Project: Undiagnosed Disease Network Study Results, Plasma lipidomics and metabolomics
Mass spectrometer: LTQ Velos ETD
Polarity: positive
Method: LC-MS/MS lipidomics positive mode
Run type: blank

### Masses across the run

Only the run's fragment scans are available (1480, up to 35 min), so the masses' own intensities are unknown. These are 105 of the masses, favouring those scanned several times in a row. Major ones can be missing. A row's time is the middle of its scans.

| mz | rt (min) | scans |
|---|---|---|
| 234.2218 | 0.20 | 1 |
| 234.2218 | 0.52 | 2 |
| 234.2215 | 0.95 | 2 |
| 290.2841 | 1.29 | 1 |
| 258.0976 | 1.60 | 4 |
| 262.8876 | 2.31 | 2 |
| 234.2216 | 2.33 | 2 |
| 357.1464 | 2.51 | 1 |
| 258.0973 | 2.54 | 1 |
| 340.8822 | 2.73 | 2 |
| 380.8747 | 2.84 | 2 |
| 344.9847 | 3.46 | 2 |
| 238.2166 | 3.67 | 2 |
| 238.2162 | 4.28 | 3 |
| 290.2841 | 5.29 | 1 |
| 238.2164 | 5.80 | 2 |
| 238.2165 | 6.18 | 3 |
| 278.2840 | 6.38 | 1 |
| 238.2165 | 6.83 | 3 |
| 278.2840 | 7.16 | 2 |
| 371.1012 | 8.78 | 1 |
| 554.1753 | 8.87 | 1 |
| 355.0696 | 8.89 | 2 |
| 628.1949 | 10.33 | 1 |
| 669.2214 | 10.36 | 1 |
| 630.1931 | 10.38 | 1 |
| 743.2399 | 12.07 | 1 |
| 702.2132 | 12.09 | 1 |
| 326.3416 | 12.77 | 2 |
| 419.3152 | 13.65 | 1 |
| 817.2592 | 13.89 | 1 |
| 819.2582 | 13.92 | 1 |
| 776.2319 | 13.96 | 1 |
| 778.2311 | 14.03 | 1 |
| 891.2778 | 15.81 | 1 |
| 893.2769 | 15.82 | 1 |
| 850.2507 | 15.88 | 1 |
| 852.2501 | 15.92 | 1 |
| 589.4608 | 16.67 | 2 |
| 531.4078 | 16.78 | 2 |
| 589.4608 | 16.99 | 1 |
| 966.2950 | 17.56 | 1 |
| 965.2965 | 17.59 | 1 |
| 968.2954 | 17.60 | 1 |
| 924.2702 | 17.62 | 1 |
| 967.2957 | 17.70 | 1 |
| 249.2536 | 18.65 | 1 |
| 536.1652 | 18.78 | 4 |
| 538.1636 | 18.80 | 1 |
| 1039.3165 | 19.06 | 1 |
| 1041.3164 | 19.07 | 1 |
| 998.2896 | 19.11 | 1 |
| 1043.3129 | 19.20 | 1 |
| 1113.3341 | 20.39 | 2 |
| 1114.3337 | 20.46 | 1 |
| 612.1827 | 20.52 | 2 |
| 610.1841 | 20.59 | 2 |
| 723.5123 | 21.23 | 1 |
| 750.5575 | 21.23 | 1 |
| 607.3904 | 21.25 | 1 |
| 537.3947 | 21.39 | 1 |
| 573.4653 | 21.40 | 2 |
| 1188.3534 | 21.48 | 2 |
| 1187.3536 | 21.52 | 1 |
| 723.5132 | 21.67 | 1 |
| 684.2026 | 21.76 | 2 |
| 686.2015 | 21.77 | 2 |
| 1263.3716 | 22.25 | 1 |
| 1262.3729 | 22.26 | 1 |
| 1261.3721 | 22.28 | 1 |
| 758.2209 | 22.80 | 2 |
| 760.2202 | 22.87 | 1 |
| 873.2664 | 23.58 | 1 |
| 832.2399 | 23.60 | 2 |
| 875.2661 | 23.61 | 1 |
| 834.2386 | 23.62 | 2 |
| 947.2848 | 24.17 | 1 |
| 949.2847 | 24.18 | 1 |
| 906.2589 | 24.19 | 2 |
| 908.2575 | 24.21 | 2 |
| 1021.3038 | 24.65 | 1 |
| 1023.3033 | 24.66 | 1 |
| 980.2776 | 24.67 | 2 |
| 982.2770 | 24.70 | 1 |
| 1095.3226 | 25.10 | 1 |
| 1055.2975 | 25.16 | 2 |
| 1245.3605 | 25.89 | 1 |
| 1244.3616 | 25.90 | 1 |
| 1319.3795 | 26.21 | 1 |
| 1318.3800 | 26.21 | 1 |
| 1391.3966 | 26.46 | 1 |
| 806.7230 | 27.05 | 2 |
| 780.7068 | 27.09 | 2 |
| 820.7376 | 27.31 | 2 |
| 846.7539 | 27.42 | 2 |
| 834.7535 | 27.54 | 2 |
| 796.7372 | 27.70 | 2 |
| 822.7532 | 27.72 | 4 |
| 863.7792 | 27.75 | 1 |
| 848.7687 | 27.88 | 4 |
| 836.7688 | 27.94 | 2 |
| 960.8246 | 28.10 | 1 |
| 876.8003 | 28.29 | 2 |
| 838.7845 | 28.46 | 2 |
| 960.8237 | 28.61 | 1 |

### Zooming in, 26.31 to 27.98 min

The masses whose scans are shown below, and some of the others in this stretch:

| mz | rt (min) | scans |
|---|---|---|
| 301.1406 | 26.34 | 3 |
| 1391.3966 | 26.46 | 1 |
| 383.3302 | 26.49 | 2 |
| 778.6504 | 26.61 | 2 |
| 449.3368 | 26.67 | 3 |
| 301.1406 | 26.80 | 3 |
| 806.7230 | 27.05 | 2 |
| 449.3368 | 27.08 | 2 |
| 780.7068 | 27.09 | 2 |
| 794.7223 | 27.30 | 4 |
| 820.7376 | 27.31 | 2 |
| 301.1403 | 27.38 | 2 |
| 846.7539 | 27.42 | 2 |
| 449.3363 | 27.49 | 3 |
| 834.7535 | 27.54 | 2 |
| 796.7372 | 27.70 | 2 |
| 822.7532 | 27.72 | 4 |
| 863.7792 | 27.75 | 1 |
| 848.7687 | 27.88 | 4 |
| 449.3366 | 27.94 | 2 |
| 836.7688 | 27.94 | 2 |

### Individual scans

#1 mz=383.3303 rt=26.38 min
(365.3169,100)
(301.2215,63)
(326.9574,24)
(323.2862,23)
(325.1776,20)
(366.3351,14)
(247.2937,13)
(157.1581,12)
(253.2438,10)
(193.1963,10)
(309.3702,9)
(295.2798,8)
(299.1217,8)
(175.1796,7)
Ion formula probably C27H43O+.

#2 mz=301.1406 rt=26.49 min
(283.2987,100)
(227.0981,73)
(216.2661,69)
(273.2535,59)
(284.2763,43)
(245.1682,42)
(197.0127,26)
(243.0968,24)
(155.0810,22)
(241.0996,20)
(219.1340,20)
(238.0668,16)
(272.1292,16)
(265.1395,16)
Ion formula probably C16H22NaO4+. This scan alone may not settle the call. Much of the strong signal is not assigned to this ion.

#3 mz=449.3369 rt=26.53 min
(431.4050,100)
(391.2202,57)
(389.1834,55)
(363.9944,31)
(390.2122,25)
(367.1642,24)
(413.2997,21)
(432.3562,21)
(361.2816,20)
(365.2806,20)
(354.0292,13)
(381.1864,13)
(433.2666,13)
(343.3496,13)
Ion formula probably C26H45N2O4+. This scan alone may not settle the call. Much of the strong signal is not assigned to this ion.

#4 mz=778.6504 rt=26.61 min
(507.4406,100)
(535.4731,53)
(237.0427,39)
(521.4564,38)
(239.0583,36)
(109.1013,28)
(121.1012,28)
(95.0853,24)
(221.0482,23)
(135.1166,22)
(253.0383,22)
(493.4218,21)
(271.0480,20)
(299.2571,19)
By mass alone: 135.1166 C10H15+, 121.1012 C9H13+, 109.1013 C8H13+, 95.0853 C7H11+.

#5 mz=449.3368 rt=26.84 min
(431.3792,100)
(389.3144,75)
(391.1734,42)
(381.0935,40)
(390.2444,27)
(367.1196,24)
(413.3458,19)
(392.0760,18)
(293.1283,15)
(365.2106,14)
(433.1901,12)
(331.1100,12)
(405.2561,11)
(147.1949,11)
Ion formula probably C26H45N2O4+. Much of the strong signal is not assigned to this ion.

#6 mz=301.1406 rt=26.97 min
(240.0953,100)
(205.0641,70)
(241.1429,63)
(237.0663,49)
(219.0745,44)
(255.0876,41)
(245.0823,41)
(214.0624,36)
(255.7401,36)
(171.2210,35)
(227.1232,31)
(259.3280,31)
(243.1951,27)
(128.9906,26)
The ion is C16H22NaO4+. Another ion of the same compound would help confirm this.

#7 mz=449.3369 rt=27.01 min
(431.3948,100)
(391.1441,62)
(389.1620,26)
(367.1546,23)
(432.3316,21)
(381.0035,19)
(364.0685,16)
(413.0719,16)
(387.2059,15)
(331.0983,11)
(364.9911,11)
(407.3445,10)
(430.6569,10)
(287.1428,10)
Ion formula probably C26H45N2O4+. This scan alone may not settle the call. Much of the strong signal is not assigned to this ion.

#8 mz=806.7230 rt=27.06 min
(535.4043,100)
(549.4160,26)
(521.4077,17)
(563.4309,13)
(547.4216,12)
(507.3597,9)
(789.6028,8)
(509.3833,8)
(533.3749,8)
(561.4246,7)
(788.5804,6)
Ion formula probably C50H96NO6+. Much of the strong signal is not assigned to this ion.

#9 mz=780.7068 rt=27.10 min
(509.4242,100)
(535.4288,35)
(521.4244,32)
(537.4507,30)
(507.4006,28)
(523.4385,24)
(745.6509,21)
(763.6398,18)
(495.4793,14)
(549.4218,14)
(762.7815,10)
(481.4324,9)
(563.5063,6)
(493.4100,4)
Ion formula probably C48H94NO6+.

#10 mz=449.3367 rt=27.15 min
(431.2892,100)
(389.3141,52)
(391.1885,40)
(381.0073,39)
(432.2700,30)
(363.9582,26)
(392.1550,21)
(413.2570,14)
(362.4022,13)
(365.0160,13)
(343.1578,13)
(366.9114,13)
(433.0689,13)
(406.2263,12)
Ion formula probably C26H45N2O4+. This scan alone may not settle the call. Much of the strong signal is not assigned to this ion.

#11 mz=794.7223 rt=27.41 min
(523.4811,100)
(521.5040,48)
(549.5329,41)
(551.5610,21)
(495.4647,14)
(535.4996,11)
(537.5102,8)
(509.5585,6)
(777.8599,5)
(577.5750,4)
Ion formula probably C49H96NO6+.

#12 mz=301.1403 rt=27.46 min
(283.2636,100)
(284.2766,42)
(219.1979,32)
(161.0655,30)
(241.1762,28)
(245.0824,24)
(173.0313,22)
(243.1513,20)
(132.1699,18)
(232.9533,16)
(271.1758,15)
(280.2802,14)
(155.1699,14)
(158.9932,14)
The ion is C16H22NaO4+. Another ion of the same compound would help confirm this. Much of the strong signal is not assigned to this ion.

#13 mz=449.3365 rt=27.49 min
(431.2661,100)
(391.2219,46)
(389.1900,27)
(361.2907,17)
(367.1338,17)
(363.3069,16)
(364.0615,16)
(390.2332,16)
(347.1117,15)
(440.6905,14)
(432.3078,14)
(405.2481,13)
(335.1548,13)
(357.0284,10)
Ion formula probably C26H45N2O4+. This scan alone may not settle the call. Much of the strong signal is not assigned to this ion.

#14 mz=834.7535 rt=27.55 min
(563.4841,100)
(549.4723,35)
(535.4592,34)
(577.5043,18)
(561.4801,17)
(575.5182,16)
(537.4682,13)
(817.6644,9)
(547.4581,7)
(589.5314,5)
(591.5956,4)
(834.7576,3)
Ion formula probably C52H100NO6+. Much of the strong signal is not assigned to this ion.

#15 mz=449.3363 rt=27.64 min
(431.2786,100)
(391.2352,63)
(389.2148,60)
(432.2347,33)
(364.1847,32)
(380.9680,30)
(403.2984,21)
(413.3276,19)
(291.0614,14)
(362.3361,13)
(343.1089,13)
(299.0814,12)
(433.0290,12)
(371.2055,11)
Ion formula probably C26H45N2O4+. This scan alone may not settle the call. Much of the strong signal is not assigned to this ion.

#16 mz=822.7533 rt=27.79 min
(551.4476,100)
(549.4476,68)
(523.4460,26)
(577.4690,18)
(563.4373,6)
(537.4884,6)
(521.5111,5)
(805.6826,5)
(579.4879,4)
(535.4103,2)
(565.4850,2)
Ion formula probably C51H100NO6+. This scan alone may not settle the call. Much of the strong signal is not assigned to this ion.

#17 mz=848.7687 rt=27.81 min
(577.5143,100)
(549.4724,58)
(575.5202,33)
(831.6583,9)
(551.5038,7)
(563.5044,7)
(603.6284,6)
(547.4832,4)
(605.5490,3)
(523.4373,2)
The ion is C53H102NO6+.

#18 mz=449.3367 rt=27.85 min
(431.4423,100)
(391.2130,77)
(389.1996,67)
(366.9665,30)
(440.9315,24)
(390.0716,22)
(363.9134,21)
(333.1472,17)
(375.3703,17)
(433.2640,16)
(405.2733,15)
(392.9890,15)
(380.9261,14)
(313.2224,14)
Ion formula probably C26H45N2O4+. This scan alone may not settle the call. Much of the strong signal is not assigned to this ion.

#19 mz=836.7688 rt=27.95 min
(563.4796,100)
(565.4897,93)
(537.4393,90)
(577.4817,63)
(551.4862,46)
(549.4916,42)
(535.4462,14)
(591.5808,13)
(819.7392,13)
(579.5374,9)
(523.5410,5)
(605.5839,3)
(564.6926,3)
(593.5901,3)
Ion formula probably C52H102NO6+. Much of the strong signal is not assigned to this ion.

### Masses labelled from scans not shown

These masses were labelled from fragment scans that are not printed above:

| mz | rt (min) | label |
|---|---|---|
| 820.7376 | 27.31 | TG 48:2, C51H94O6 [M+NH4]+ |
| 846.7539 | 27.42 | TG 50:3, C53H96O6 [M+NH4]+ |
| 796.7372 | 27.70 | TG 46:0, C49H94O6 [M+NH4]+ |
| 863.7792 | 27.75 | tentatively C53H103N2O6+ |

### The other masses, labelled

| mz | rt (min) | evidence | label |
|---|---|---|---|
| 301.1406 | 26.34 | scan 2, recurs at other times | tentatively C16H22NaO4+ (the spectrum may be mixed) (perhaps background, or a peak's tail) |
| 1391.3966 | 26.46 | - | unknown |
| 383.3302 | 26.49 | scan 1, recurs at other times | tentatively C27H43O+ (perhaps background, or a peak's tail) |
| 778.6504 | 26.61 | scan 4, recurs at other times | unknown (perhaps background, or a peak's tail) |
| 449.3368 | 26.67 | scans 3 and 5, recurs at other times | tentatively C26H45N2O4+ (the spectrum may be mixed) (perhaps background, or a peak's tail) |
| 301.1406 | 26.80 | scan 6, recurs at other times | probably C16H22NaO4+ (perhaps background, or a peak's tail) |
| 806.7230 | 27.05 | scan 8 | tentatively C50H96NO6+ (the spectrum may be mixed) |
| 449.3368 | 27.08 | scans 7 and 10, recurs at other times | tentatively C26H45N2O4+ (the spectrum may be mixed) (perhaps background, or a peak's tail) |
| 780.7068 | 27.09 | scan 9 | tentatively C48H94NO6+ |
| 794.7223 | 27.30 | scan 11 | tentatively C49H96NO6+ |
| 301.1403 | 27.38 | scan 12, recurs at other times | probably C16H22NaO4+ (the spectrum may be mixed) (perhaps background, or a peak's tail) |
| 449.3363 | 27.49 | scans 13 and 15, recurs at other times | tentatively C26H45N2O4+ (the spectrum may be mixed) (perhaps background, or a peak's tail) |
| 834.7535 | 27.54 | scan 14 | tentatively C52H100NO6+ (the spectrum may be mixed) |
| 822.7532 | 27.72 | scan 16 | tentatively C51H100NO6+ (the spectrum may be mixed) |
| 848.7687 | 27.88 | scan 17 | probably C53H102NO6+ |
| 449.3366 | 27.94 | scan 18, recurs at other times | tentatively C26H45N2O4+ (the spectrum may be mixed) (perhaps background, or a peak's tail) |
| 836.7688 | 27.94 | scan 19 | tentatively C52H102NO6+ (the spectrum may be mixed) |